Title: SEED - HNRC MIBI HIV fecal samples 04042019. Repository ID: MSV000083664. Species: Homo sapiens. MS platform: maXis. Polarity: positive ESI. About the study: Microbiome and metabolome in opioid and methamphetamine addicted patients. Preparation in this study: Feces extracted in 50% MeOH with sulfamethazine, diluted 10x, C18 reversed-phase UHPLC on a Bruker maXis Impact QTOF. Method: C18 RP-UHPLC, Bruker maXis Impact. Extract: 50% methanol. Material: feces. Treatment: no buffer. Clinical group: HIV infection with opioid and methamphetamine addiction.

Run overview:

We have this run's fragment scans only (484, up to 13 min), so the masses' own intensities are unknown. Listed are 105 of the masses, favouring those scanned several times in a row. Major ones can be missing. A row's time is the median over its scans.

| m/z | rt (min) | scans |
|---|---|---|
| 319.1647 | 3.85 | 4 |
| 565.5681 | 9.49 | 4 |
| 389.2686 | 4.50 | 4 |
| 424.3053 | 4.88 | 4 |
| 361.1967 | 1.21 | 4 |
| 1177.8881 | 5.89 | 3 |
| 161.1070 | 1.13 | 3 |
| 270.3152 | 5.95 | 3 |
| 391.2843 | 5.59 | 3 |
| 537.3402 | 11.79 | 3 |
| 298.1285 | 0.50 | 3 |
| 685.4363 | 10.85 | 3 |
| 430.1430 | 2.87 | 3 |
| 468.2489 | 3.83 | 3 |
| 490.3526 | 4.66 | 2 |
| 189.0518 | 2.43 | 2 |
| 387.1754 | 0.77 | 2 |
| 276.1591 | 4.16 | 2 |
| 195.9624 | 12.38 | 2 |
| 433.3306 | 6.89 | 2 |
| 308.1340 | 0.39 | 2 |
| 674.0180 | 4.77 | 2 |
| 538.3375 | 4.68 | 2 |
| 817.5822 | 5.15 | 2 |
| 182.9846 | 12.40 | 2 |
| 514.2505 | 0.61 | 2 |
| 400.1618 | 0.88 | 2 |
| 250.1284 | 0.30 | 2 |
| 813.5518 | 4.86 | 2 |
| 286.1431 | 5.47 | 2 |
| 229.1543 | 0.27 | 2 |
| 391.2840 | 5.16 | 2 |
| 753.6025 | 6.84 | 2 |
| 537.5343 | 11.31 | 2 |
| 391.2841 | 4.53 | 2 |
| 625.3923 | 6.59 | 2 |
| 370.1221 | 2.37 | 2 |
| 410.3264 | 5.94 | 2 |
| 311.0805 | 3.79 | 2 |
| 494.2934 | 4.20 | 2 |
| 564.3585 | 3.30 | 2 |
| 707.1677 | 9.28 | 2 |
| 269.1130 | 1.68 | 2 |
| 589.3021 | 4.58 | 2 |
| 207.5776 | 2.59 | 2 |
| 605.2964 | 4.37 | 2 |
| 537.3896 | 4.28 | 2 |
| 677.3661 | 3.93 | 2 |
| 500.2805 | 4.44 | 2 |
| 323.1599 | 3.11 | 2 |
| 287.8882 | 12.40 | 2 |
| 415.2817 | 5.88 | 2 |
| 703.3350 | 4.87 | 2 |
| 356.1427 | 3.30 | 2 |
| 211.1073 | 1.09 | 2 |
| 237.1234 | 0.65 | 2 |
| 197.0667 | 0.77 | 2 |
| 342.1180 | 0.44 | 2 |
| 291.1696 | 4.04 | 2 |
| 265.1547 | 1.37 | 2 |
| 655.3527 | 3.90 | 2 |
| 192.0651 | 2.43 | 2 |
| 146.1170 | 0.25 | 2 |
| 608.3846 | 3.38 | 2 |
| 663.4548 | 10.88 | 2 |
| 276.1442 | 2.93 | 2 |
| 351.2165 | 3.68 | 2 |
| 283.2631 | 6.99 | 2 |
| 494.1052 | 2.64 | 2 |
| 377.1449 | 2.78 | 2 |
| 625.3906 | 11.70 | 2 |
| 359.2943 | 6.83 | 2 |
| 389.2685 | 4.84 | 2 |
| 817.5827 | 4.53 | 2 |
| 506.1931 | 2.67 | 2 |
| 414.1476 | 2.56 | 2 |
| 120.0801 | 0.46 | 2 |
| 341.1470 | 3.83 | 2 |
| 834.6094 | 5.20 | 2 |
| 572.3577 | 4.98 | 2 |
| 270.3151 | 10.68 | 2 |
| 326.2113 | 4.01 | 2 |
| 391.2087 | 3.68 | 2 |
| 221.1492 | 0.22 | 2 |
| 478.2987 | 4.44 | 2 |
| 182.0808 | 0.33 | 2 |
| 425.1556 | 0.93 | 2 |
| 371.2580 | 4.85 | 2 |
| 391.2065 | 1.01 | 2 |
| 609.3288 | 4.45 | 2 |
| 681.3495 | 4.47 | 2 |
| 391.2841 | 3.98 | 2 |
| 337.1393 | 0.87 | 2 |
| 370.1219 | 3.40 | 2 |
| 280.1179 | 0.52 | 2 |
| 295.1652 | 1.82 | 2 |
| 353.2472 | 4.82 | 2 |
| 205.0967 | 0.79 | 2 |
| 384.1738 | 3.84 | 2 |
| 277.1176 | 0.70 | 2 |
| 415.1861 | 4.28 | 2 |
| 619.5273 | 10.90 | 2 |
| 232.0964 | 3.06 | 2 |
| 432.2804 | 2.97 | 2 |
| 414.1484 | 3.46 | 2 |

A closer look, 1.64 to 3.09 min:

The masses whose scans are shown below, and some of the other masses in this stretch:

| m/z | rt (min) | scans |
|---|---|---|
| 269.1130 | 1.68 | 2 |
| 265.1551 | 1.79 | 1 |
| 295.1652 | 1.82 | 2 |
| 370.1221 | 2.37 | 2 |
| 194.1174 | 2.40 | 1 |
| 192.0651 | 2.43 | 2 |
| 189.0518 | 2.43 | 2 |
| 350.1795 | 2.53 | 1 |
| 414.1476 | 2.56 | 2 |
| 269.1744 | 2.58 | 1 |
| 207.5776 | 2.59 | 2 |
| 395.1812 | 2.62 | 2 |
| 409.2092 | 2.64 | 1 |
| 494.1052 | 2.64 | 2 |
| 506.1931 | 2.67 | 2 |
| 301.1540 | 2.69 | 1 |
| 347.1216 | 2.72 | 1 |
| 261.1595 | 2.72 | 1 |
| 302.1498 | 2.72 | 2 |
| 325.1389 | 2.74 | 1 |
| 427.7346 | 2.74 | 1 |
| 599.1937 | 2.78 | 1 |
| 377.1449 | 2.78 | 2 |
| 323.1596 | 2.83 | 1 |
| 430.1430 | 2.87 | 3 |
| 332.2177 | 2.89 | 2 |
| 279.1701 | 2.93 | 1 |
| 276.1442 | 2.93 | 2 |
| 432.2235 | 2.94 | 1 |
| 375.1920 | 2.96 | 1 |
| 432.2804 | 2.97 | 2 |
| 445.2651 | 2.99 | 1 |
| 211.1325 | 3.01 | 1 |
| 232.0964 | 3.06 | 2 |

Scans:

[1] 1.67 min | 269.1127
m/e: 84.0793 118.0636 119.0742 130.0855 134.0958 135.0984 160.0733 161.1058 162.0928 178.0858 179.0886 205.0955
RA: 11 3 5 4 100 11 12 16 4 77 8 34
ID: Ion C12H17N2O5+, likely [M+H]+ of C12H16N2O5; structure open. Estimated probability 0.93.
Assigned peaks: 205.0955 = C11H13N2O2+; 178.0858 = C10H12NO2+; 161.1058 = C10H13N2+; 134.0958 = C9H12N+; 130.0855 = C6H12NO2+
Ranked candidates for C12H16N2O5 [M+H]+: 0.19 NC(CCCCn1c(C=O)ccc1C(=O)O)C(=O)O (in silico); 0.81 none of these

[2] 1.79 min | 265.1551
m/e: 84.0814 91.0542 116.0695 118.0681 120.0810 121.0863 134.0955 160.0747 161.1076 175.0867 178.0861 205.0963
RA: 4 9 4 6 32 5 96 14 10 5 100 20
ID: Ion formula C14H21N2O3+; adduct and structure open. Estimated probability 0.99.
Assigned peaks: 205.0963 = C11H13N2O2+; 178.0861 = C10H12NO2+; 175.0867 = C10H11N2O+; 160.0747 = C10H10NO+; 134.0955 = C9H12N+; 120.0810 = C8H10N+; 116.0695 = C5H10NO2+; 91.0542 = C7H7+; 84.0814 = C5H10N+

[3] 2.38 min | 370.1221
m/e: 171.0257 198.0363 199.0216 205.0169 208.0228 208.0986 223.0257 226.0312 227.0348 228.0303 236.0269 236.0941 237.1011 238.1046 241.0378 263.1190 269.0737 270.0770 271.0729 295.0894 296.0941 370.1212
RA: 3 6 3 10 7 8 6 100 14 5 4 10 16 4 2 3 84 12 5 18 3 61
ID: Ion C19H20N3O3S+, likely [M+H]+ of C19H19N3O3S; structure open. Estimated probability 0.97. Class: Benzothiazepines.
Assigned peaks: 370.1212 = C19H20N3O3S+ precursor; 295.0894 = C17H15N2OS+; 269.0737 = C15H13N2OS+; 237.1011 = C15H13N2O+; 236.0941 = C15H12N2O+•; 226.0312 = C13H8NOS+; 198.0363 = C12H8NS+
Ranked candidates for C19H19N3O3S [M+H]+: 0.20 O=C(O)CN1CCN(C2=Nc3ccc(O)cc3Sc3ccccc32)CC1 (in silico); 0.80 none of these

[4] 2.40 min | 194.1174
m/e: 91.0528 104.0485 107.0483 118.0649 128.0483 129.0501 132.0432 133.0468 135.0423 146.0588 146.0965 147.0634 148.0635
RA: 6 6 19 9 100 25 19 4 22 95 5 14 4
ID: Ion formula C11H16NO2+; adduct and structure open. Estimated probability 0.99.
Assigned peaks: 146.0965 = C10H12N+; 146.0588 = C9H8NO+; 132.0432 = C8H6NO+; 128.0483 = C9H6N+; 118.0649 = C8H8N+; 107.0483 = C7H7O+; 104.0485 = C7H6N+; 91.0528 = C7H7+

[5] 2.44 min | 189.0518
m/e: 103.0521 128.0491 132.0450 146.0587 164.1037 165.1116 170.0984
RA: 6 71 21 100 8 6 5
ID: Unassigned.

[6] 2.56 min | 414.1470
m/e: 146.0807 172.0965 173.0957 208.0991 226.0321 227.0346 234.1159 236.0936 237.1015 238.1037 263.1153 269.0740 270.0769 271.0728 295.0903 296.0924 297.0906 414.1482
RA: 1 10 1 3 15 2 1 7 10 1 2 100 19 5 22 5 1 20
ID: Ion C21H24N3O4S+, likely [M+H]+ of C21H23N3O4S; structure open. Estimated probability 0.98.
Assigned peaks: 414.1482 = C21H24N3O4S+ precursor; 271.0728 = C11H15N2O4S+; 269.0740 = C15H13N2OS+; 237.1015 = C15H13N2O+; 236.0936 = C9H18NO4S+; 172.0965 = C8H14NO3+
Ranked candidates for C21H23N3O4S [M+H]+: 0.17 O=C(O)COCCN1CCN(C2=Nc3ccc(O)cc3Sc3ccccc32)CC1 (in silico); 0.83 none of these

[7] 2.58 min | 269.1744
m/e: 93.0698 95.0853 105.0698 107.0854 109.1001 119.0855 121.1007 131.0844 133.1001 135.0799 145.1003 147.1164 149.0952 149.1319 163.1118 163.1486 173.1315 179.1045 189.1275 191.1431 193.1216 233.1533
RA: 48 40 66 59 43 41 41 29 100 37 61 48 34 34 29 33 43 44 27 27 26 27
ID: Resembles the [M+H]+ spectrum of artemisinin (CC1CCC2C(C)C(=O)OC3OC4(C)CCC1C32OO4, m/z 283.1540); the precursor differs by +H2 -O. 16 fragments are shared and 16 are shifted. Ion C15H25O4+, neutral C15H24O4. Treat the relationship as a lead only.
Assigned peaks: 233.1533 = C15H21O2+; 193.1216 = C12H17O2+; 191.1431 = C13H19O+; 173.1315 = C13H17+; 163.1118 = C11H15O+; 149.1319 = C11H17+; 149.0952 = C10H13O+; 147.1164 = C11H15+; 145.1003 = C11H13+; 135.0799 = C9H11O+; 133.1001 = C10H13+; 131.0844 = C10H11+; 121.1007 = C9H13+; 119.0855 = C9H11+; 109.1001 = C8H13+; 107.0854 = C8H11+; 105.0698 = C8H9+; 95.0853 = C7H11+; 93.0698 = C7H9+

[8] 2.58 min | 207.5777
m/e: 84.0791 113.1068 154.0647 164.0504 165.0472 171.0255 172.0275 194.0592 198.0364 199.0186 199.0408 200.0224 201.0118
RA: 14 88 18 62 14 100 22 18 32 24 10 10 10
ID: No confident match or formula.

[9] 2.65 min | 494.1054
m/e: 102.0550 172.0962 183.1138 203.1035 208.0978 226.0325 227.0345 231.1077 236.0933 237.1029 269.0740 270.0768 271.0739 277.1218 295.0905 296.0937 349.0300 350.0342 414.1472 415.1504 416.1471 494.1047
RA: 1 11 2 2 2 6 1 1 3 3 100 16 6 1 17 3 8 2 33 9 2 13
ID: Ion C21H24N3O7S2+, likely [M+H]+ of C21H23N3O7S2; structure open.

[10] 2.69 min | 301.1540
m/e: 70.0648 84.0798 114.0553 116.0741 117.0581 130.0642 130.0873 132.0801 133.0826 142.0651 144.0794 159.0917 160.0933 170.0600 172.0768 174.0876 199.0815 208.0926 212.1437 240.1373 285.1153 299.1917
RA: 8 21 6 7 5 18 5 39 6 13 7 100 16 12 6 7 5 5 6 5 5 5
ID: Tentative composition C17H21N2O3+. Estimated probability 0.70. Class: Carboxylic acids and derivatives.
Assigned peaks: 240.1373 = C16H18NO+; 170.0600 = C11H8NO+; 159.0917 = C10H11N2+; 144.0794 = C10H10N+; 142.0651 = C10H8N+; 132.0801 = C9H10N+; 130.0642 = C9H8N+; 114.0553 = C5H8NO2+; 84.0798 = C5H10N+; 70.0648 = C4H8N+

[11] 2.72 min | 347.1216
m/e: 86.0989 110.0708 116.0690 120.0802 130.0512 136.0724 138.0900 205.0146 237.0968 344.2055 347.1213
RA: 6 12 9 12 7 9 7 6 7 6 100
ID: Likely Quinoxalinedione + 2Methyl +, Cc1cc2[nH]c(=O)c(=O)n(CC(O)C(O)C(O)CO)c2cc1C (C15H20N2O6, [M+Na]+). Estimated probability 0.73. Class: Diazanaphthalenes. Another ion of the same compound would help confirm this.
Assigned peaks: 347.1213 = C15H20N2NaO6+ precursor; 138.0900 = C8H12NO+; 136.0724 = C6H11NNaO+; 130.0512 = C8H6N2+•; 120.0802 = C8H10N+

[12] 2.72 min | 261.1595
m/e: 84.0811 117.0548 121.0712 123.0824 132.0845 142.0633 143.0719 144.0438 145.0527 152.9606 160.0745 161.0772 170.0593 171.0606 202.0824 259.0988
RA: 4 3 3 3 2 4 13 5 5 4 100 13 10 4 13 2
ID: Ion formula C15H21N2O2+; adduct and structure open. Another ion of the same compound would help confirm this. Estimated probability 0.94.
Assigned peaks: 160.0745 = C10H10NO+; 144.0438 = C9H6NO+; 143.0719 = C10H9N+•

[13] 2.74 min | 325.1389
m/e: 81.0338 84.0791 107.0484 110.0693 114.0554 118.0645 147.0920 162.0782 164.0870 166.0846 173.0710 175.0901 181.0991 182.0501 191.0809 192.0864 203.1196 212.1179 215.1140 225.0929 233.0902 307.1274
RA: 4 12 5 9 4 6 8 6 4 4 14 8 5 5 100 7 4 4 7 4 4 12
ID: Elutes with scan 11, and the two masses fit one molecule, C15H20N2O6, as [M+Na]+ there and [M+H]+ here. Likely Quinoxalinedione + 2Methyl +, Cc1cc2[nH]c(=O)c(=O)n(CC(O)C(O)C(O)CO)c2cc1C (C15H20N2O6, [M+H]+). Estimated probability 0.75.
Assigned peaks: 307.1274 = C15H19N2O5+; 233.0902 = C12H13N2O3+; 191.0809 = C10H11N2O2+; 173.0710 = C10H9N2O+; 118.0645 = C8H8N+; 114.0554 = C5H8NO2+; 107.0484 = C7H7O+; 81.0338 = C5H5O+
Ranked candidates for C15H20N2O6 [M+H]+: 0.75 Quinoxalinedione + 2Methyl +, Cc1cc2[nH]c(=O)c(=O)n(CC(O)C(O)C(O)CO)c2cc1C; 0.05 Cc1cc2[nH]c(=O)c(=O)[nH]c2c(CC(O)C(O)C(O)CO)c1C; 0.20 none of these

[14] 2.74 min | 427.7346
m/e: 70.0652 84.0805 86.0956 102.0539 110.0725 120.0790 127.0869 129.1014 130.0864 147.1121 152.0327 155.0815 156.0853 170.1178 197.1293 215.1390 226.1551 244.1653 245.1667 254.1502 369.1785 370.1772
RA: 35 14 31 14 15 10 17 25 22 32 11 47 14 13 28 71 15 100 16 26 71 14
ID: Fragments with one fitting formula: 147.1121 C6H15N2O2+, 129.1014 C6H13N2O+, 86.0956 C5H12N+, 84.0805 C5H10N+, 70.0652 C4H8N+. Possible markers: 86.0956 (leucine or isoleucine immonium), 70.0652 (proline immonium).

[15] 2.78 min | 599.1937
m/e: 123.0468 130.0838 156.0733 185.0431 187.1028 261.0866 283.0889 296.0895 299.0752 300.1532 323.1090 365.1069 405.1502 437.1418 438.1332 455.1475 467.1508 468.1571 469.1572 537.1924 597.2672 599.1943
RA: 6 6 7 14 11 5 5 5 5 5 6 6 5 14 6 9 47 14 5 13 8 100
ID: Tentative composition C25H36NaO15+. Estimated probability 0.76.
Assigned peaks: 599.1943 = C25H36NaO15+ precursor; 537.1924 = C24H34NaO12+; 467.1508 = C20H28NaO11+; 437.1418 = C21H25O10+; 405.1502 = C19H26NaO8+; 365.1069 = C14H21O11+; 323.1090 = C14H20NaO7+; 299.0752 = C13H15O8+; 185.0431 = C8H9O5+

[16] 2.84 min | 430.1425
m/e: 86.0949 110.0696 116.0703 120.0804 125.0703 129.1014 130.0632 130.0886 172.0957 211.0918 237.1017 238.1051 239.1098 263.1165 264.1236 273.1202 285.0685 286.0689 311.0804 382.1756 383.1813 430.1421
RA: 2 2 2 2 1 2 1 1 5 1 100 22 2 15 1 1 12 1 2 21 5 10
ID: Ion C21H24N3O5S+, likely [M+H]+ of C21H23N3O5S; structure open. Estimated probability 0.96.
Assigned peaks: 430.1421 = C21H24N3O5S+ precursor; 382.1756 = C21H24N3O4+; 285.0685 = C15H13N2O2S+; 263.1165 = C17H15N2O+; 237.1017 = C15H13N2O+; 172.0957 = C8H14NO3+
Ranked candidates for C21H23N3O5S [M+H]+: 0.20 O=C(O)COCCN1CCN(C2=Nc3ccc(O)cc3S(=O)c3ccccc32)CC1 (in silico); 0.80 none of these

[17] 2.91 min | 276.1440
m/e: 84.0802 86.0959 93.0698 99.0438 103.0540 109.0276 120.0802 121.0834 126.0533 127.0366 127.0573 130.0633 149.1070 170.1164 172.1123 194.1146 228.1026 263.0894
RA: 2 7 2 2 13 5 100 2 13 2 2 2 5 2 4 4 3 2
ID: Tentative composition C12H22NO6+. This spectrum alone may not be enough to confirm it. Estimated probability 0.81.
Assigned peaks: 109.0276 = C6H5O2+; 103.0540 = C8H7+

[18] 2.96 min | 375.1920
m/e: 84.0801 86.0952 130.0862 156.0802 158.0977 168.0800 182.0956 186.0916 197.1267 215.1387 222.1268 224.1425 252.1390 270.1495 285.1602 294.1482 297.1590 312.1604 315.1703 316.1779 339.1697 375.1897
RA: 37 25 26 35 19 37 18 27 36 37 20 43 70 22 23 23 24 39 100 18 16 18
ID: Ion C20H27N2O5+, likely [M+H]+ of C20H26N2O5; structure open. Estimated probability 0.86.
Assigned peaks: 375.1897 = C20H27N2O5+ precursor; 339.1697 = C20H23N2O3+; 297.1590 = C18H21N2O2+; 294.1482 = C19H20NO2+; 224.1425 = C16H18N+; 222.1268 = C16H16N+; 215.1387 = C10H19N2O3+; 197.1267 = C10H17N2O2+; 182.0956 = C13H12N+; 168.0800 = C12H10N+; 156.0802 = C11H10N+; 130.0862 = C6H12NO2+; 86.0952 = C5H12N+; 84.0801 = C5H10N+

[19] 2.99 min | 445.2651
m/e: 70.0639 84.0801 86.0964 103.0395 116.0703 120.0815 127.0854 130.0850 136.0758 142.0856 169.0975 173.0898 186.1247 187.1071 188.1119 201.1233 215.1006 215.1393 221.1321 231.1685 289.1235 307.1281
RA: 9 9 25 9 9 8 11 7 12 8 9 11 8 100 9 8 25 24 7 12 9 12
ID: Tentative composition C20H37N4O7+. Estimated probability 0.56.
Assigned peaks: 231.1685 = C11H23N2O3+; 221.1321 = C17H17+; 215.1006 = C9H15N2O4+; 201.1233 = C9H17N2O3+; 187.1071 = C8H15N2O3+; 142.0856 = C7H12NO2+; 136.0758 = C8H10NO+; 130.0850 = C6H12NO2+; 127.0854 = C6H11N2O+; 116.0703 = C5H10NO2+; 86.0964 = C5H12N+; 84.0801 = C5H10N+; 70.0639 = C4H8N+

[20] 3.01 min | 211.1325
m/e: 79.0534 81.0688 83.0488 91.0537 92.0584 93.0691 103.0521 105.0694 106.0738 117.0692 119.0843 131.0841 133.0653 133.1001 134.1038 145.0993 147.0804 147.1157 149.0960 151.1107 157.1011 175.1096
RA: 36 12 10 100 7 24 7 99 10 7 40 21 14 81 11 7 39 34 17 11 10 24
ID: Ion C12H19O3+, likely [M+H]+ of C12H18O3; structure open. Estimated probability 0.76.
Assigned peaks: 157.1011 = C12H13+; 151.1107 = C10H15O+; 149.0960 = C10H13O+; 147.1157 = C11H15+; 147.0804 = C10H11O+; 133.1001 = C10H13+; 131.0841 = C10H11+; 119.0843 = C9H11+; 117.0692 = C9H9+; 105.0694 = C8H9+; 93.0691 = C7H9+; 91.0537 = C7H7+; 83.0488 = C5H7O+; 81.0688 = C6H9+; 79.0534 = C6H7+
Ranked candidates for C12H18O3 [M+H]+: 0.16 Jasmonic acid, CCC=CCC1C(=O)CCC1CC(=O)O; 0.84 none of these

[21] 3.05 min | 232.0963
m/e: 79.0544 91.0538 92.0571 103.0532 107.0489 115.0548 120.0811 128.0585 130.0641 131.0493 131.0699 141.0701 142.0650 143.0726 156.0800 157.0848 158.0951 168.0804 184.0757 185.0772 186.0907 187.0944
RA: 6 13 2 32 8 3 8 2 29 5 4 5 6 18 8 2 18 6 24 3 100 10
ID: Ion C13H14NO3+, likely [M+H]+ of C13H13NO3; structure open. Estimated probability 0.92.
Assigned peaks: 186.0907 = C12H12NO+; 184.0757 = C12H10NO+; 168.0804 = C12H10N+; 158.0951 = C11H12N+; 156.0800 = C11H10N+; 143.0726 = C10H9N+•; 142.0650 = C10H8N+; 141.0701 = C11H9+; 131.0493 = C9H7O+; 130.0641 = C9H8N+; 120.0811 = C8H10N+; 107.0489 = C7H7O+; 103.0532 = C8H7+; 91.0538 = C7H7+; 79.0544 = C6H7+
Ranked candidates for C13H13NO3 [M+H]+: 0.14 2-(furan-2-ylamino)-3-phenylpropanoic acid, O=C(O)C(Cc1ccccc1)Nc1ccco1; 0.14 O=C(O)C(Cc1ccccc1)N1CC=CC1=O (in silico); 0.03 2-(but-3-ynoylamino)-3-phenylpropanoic acid, C#CCC(=O)NC(Cc1ccccc1)C(=O)O; 0.69 none of these

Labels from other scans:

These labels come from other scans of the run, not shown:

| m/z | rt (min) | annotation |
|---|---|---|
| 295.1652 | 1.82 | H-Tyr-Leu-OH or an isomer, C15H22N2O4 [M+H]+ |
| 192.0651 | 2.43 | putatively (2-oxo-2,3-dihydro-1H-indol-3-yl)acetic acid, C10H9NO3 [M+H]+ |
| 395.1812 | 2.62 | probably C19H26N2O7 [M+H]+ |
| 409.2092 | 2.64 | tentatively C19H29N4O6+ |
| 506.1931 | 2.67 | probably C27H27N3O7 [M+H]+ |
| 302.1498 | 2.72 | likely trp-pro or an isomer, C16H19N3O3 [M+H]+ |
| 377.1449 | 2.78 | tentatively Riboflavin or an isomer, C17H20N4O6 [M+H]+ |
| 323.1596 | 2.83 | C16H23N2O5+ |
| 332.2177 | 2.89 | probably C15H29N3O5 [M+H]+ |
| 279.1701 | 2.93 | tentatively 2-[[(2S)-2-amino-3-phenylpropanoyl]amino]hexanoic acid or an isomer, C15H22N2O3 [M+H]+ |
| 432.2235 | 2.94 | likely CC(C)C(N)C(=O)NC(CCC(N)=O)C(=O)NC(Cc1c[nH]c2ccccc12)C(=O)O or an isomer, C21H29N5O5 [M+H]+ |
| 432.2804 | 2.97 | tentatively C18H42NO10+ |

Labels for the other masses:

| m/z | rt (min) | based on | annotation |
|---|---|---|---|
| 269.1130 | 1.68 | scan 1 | probably C12H16N2O5 [M+H]+ |
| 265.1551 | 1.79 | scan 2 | C14H21N2O3+ |
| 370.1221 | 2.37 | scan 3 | probably C19H19N3O3S [M+H]+ |
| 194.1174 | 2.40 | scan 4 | C11H16NO2+ |
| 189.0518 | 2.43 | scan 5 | unlabelled |
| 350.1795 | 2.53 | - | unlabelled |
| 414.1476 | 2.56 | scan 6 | probably C21H23N3O4S [M+H]+ |
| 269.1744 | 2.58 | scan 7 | probably C15H24O4 [M+H]+ |
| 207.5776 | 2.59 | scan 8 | unlabelled |
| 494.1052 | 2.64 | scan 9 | probably C21H23N3O7S2 [M+H]+ |
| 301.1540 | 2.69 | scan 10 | tentatively C17H21N2O3+ |
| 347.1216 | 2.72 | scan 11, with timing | probably [M+Na]+ of the molecule that gives 325.1389 (likely Quinoxalinedione + 2Methyl +) |
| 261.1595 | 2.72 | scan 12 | probably C15H21N2O2+ |
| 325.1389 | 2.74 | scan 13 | likely Quinoxalinedione + 2Methyl +, C15H20N2O6 [M+H]+ |
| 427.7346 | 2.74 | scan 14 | unlabelled |
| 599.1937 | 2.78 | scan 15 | tentatively C25H36NaO15+ |
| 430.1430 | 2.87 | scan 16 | probably C21H23N3O5S [M+H]+ |
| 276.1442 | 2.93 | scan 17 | tentatively C12H22NO6+ |
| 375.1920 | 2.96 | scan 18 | probably C20H26N2O5 [M+H]+ |
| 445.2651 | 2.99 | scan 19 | tentatively C20H37N4O7+ |
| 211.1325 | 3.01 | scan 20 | probably C12H18O3 [M+H]+ |
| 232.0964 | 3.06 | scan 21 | probably C13H13NO3 [M+H]+ |

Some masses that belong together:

- At 2.74 min, 2 masses probably come from one molecule, likely Quinoxalinedione + 2Methyl + (C15H20N2O6): 325.1389 [M+H]+ and 347.1216 [M+Na]+.